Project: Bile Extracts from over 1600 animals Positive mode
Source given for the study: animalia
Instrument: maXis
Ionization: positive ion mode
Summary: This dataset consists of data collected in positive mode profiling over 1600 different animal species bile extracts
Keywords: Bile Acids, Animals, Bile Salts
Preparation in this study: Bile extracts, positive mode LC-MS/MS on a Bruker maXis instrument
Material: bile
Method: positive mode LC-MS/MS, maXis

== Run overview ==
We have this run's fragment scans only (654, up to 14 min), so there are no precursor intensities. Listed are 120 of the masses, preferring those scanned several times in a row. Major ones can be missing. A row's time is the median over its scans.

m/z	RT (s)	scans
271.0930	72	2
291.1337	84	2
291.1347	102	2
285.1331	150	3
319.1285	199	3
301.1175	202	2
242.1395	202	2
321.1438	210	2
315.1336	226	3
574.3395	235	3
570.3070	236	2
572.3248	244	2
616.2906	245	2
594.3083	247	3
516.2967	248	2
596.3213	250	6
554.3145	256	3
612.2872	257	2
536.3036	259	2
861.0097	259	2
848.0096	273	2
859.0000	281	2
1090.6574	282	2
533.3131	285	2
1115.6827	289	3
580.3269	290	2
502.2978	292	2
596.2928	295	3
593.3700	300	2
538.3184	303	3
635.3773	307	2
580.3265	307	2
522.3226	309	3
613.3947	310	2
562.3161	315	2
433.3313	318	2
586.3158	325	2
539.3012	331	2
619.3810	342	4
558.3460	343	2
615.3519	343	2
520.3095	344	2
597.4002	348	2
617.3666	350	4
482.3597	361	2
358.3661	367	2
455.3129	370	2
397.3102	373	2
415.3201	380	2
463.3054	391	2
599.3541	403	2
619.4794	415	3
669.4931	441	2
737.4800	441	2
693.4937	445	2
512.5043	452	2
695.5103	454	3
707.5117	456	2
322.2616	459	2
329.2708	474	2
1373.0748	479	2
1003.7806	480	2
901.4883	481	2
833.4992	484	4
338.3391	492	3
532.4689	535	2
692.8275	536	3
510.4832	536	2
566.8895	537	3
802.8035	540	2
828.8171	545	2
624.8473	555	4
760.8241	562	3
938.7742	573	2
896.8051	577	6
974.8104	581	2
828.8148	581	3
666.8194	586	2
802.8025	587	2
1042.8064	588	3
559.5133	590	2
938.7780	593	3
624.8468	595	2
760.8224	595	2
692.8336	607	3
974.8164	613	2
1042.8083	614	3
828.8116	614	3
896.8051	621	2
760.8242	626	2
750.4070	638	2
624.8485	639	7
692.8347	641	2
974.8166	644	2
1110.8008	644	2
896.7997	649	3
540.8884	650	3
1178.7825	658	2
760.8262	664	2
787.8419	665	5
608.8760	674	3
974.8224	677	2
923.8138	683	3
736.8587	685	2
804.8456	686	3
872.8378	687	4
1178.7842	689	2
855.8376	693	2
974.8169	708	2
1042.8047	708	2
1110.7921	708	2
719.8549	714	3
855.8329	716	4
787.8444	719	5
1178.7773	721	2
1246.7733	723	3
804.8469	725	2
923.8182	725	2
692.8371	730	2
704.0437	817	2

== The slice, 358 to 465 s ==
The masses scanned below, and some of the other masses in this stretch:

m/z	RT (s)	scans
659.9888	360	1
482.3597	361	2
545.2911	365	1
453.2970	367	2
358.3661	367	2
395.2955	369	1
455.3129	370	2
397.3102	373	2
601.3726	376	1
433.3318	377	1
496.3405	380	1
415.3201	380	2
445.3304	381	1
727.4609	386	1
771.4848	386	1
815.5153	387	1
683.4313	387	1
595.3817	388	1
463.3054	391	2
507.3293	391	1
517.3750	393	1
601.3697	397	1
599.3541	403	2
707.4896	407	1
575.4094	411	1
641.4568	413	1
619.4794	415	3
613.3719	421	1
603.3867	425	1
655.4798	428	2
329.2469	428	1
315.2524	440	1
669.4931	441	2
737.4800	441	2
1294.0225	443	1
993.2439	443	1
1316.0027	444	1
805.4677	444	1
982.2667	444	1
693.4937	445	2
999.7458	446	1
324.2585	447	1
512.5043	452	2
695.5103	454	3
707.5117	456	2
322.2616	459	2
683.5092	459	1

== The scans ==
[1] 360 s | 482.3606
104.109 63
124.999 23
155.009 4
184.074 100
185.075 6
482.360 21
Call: The ion is C24H53NO6P+. Confidence 0.96. Class: Glycerophospholipids. This scan alone may not settle the call.
Peak assignments:
124.999 C2H6O4P+
155.009 C3H8O5P+
482.360 C24H53NO6P+ (precursor)

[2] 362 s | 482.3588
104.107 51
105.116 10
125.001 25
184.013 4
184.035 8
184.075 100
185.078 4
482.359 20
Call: The ion is C24H53NO6P+.

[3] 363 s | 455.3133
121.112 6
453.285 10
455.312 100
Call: The ion is C27H44NaO4+. Another ion of the same compound would help confirm this.

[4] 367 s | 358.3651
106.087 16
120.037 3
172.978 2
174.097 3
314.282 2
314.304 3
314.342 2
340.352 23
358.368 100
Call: The ion is C22H48NO2+. This scan alone may not settle the call.

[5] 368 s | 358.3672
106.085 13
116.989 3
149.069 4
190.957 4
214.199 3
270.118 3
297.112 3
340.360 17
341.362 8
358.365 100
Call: Tentative composition C22H48NO2+. This scan alone may not settle the call. Confidence 0.82.
Candidates for C22H44O2 [M+NH4]+, with the chance of each:
13% behenic-acid, CCCCCCCCCCCCCCCCCCCCCC(=O)O
87% other
Peak assignments:
106.085 C4H12NO2+
340.360 C22H46NO+ loss of H2O
358.365 C22H48NO2+ (precursor)

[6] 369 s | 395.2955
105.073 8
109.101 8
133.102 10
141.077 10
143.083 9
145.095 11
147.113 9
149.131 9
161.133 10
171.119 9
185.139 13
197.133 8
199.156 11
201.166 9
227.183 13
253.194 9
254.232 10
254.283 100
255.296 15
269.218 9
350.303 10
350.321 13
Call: By mass alone: 161.133 C12H17+, 145.095 C6H13N2O2+.

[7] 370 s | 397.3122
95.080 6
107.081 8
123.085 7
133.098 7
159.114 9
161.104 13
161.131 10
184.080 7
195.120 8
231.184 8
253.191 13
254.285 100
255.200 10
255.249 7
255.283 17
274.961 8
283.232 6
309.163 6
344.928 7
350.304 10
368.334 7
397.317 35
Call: Tentative composition C27H41O2+. This scan alone may not settle the call.

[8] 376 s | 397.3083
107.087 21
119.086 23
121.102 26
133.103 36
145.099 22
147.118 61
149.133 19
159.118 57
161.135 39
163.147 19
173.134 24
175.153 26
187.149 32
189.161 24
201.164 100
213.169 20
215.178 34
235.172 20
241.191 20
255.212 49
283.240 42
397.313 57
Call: Tentative composition C27H41O2+. Possibly formed in the source. Confidence 0.87.
Peak assignments:
119.086 C9H11+
121.102 C9H13+
147.118 C11H15+
149.133 C11H17+
163.147 C12H19+
187.149 C14H19+
201.164 C15H21+ loss of C12H20O2
215.178 C16H23+ loss of C11H18O2
255.212 C19H27+ loss of C8H14O2
283.240 C21H31+ loss of C6H10O2
397.313 C27H41O2+ (precursor)

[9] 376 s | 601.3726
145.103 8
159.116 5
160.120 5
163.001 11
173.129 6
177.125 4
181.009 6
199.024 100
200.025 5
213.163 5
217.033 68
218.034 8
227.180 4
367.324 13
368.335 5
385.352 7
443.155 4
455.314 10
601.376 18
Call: Ion C33H54NaO8+, likely [M+Na]+ of C33H54O8; structure open. Confidence 0.85. Class: Steroids and steroid derivatives.
Peak assignments:
159.116 C12H15+
177.125 C10H18NaO+
181.009 C6H6NaO5+
199.024 C8H7O6+
227.180 C17H23+
601.376 C33H54NaO8+ (precursor)

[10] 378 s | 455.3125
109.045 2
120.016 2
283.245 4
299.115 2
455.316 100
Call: The ion is C27H44NaO4+. Another ion of the same compound would help confirm this.

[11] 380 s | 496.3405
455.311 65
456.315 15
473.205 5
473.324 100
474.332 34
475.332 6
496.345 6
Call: Tentative composition C24H51NO7P+. This scan alone may not settle the call. Much of the strong signal is not assigned to this ion.

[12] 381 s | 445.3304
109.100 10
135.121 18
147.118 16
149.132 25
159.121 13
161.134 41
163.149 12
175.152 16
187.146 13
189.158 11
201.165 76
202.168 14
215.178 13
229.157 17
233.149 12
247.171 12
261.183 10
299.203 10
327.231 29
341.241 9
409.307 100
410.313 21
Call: Tentative composition C28H45O4+. Confidence 0.88. Class: Steroids and steroid derivatives.
Peak assignments:
109.100 C8H13+
149.132 C11H17+
163.149 C12H19+
187.146 C14H19+
201.165 C15H21+
215.178 C16H23+
229.157 C16H21O+
247.171 C16H23O2+ loss of C12H22O2
261.183 C17H25O2+ loss of C11H20O2
299.203 C20H27O2+ loss of C8H18O2
327.231 C22H31O2+ loss of C6H14O2
409.307 C28H41O2+ loss of 2 H2O

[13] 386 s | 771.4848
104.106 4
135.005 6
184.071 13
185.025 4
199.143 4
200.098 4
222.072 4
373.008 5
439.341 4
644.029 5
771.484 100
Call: Likely the lipid PS 34:5 (C40H68NO10P, [M+NH4]+). This scan alone may not settle the call. Confidence 0.77.
Peak assignments:
104.106 C5H14NO+
184.071 C5H15NO4P+
199.143 C10H19N2O2+
771.484 C40H72N2O10P+ (precursor)

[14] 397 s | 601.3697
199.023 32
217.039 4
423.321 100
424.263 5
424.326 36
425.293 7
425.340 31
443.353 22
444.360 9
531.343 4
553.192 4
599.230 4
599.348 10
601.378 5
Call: Tentative composition C33H54NaO8+. This scan alone may not settle the call. Confidence 0.78.
Peak assignments:
199.023 C8H7O6+
425.293 C24H41O6+ loss of C9H13NaO2

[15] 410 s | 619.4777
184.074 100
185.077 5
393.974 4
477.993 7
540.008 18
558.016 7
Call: [M+H]+ of SM 28:1;O2, C33H67N2O6P (rule-based lipid annotation). Sum composition; the individual chains are not resolved.

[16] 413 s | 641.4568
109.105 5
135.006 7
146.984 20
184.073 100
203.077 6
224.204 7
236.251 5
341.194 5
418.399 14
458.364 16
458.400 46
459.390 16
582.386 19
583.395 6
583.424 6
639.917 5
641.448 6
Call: Elutes with scan 15, and together they fit one molecule, C33H67N2O6P, as [M+H]+ there and [M+Na]+ here. That would make the ion C33H67N2NaO6P+.
Peak assignments:
146.984 C4H4O4P+
418.399 C26H53NNaO+
459.390 C27H52N2NaO2+ loss of C6H15O4P
582.386 C30H58NNaO6P+ loss of C3H9N

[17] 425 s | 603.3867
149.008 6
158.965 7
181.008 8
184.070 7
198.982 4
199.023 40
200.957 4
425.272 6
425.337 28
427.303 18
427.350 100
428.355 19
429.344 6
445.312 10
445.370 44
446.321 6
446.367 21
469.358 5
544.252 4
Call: Ion C33H56NaO8+, likely [M+Na]+ of C33H56O8; structure open. Confidence 0.76.
Peak assignments:
149.008 C4H5O6+
427.350 C27H48NaO2+ loss of C6H8O6
445.370 C29H49O3+ loss of C4H7NaO5

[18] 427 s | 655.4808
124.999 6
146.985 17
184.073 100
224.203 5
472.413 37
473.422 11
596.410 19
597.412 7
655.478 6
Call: Likely the lipid SM 31:4;O2 (C36H67N2O6P, [M+H]+). Confidence 0.72.
Peak assignments:
146.985 C4H4O4P+
184.073 C5H15NO4P+
472.413 C31H54NO2+ loss of C5H14NO4P
596.410 C33H59NO6P+ loss of C3H9N
655.478 C36H68N2O6P+ (precursor)

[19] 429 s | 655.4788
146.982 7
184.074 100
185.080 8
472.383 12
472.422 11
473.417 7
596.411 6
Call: Tentatively the lipid SM 31:4;O2 (C36H67N2O6P, [M+H]+). Confidence 0.51.
Peak assignments:
596.411 C33H59NO6P+ loss of C3H9N

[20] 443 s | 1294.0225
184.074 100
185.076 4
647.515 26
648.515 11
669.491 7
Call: Likely the lipid SM 30:1;O2 (C35H71N2O6P, [2M+H]+). Another ion of the same compound would help confirm this. Confidence 0.79.
Peak assignments:
184.074 C5H15NO4P+

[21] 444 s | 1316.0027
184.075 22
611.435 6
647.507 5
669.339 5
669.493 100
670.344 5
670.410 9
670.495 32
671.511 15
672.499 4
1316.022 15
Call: Comes out with scan 20, and the two masses fit one molecule, C35H71N2O6P, as [2M+H]+ there and [2M+Na]+ here. That would make the ion C70H142N4NaO12P2+.

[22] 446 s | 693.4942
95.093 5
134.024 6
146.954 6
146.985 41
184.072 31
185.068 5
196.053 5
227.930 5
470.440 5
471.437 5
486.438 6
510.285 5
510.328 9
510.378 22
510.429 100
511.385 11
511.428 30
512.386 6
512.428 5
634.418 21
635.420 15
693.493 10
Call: Likely the lipid SM 32:3;O2 (C37H71N2O6P, [M+Na]+). Confidence 0.90.
Peak assignments:
134.024 C7H4NO2+
146.985 C4H4O4P+
510.328 C26H50NNaO5P+ loss of C11H21NO
634.418 C34H62NNaO6P+ loss of C3H9N
635.420 C33H61N2NaO6P+ loss of C4H10
693.493 C37H71N2NaO6P+ (precursor)

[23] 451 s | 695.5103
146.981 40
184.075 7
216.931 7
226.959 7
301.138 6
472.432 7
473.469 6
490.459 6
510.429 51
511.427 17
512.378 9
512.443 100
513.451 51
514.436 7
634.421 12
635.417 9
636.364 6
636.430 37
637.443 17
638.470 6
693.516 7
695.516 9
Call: Tentatively the lipid SM 32:2;O2 (C37H73N2O6P, [M+Na]+). Confidence 0.58.
Peak assignments:
636.430 C34H64NNaO6P+ loss of C3H9N
695.516 C37H73N2NaO6P+ (precursor)

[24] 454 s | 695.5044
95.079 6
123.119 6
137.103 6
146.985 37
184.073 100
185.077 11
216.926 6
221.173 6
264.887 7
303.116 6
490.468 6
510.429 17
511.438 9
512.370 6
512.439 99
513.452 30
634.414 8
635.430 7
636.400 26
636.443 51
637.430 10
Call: The ion is C37H73N2NaO6P+. This scan alone may not settle the call. Confidence 0.92.
Peak assignments:
137.103 C6H14N2Na+
146.985 C4H4O4P+
637.430 C33H63N2NaO6P+ loss of C4H10

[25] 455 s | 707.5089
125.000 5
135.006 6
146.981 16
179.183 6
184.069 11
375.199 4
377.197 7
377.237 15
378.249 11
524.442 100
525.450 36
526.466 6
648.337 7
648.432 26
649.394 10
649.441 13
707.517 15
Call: Likely the lipid SM 33:3;O2 (C38H73N2O6P, [M+Na]+). Confidence 0.88.
Peak assignments:
135.006 C5H4NaO3+
648.432 C35H64NNaO6P+ loss of C3H9N

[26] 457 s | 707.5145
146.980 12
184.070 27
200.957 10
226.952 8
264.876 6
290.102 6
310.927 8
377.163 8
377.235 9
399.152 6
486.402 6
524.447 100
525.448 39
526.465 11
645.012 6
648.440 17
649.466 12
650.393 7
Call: Likely the lipid SM 33:3;O2 (C38H73N2O6P, [M+Na]+). Confidence 0.87.
Peak assignments:
648.440 C35H64NNaO6P+ loss of C3H9N

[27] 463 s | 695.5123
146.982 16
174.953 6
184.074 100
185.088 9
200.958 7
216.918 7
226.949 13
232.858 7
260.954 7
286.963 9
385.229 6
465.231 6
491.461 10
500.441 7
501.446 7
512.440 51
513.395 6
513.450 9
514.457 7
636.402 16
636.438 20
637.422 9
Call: Tentative composition C39H72N2O6P+. Confidence 0.57.
Peak assignments:
174.953 C3N2O5P+
636.438 C36H63NO6P+ loss of C3H9N

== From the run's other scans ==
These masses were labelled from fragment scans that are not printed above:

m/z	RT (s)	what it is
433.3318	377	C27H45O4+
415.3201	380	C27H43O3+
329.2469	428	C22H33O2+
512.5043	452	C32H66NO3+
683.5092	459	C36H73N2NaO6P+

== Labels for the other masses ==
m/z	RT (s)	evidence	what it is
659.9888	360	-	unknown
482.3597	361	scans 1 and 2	probably C24H53NO6P+
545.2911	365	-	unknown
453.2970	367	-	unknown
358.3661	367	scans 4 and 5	probably C22H48NO2+
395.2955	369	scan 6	unknown
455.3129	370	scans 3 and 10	probably C27H44NaO4+
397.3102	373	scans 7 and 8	tentatively C27H41O2+
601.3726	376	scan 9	probably C33H54O8 [M+Na]+
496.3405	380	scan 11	tentatively C24H51NO7P+ (the spectrum may be mixed)
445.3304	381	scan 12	tentatively C28H45O4+
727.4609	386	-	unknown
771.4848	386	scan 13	likely PS 34:5, C40H68NO10P [M+NH4]+
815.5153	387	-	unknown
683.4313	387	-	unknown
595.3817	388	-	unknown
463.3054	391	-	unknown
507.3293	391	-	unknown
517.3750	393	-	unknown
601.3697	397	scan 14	tentatively C33H54NaO8+
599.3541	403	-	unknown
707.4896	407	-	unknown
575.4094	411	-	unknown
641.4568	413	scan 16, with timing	probably [M+Na]+ of the molecule that gives 619.4794 (SM 28:1;O2)
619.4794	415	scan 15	SM 28:1;O2, C33H67N2O6P [M+H]+
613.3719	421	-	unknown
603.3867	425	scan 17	probably C33H56O8 [M+Na]+
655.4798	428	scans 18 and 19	likely SM 31:4;O2, C36H67N2O6P [M+H]+
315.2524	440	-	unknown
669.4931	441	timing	probably [M+Na]+ of the molecule that gives 1294.0225 (likely SM 30:1;O2)
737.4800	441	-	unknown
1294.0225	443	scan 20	likely SM 30:1;O2, C35H71N2O6P [2M+H]+
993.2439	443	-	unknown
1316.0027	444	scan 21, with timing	probably [2M+Na]+ of the molecule that gives 1294.0225 (likely SM 30:1;O2)
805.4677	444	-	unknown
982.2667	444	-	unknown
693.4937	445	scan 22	likely SM 32:3;O2, C37H71N2O6P [M+Na]+
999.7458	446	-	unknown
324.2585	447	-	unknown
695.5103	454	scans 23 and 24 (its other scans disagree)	tentatively SM 32:2;O2, C37H73N2O6P [M+Na]+
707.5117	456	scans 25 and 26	likely SM 33:3;O2, C38H73N2O6P [M+Na]+
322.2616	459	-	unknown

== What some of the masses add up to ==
- At 415 s, 2 masses probably come from one molecule, SM 28:1;O2 (C33H67N2O6P): 619.4794 [M+H]+ and 641.4568 [M+Na]+.
- At 443 s, 3 masses probably come from one molecule, likely SM 30:1;O2 (C35H71N2O6P): 1294.0225 [2M+H]+, 669.4931 [M+Na]+ and 1316.0027 [2M+Na]+.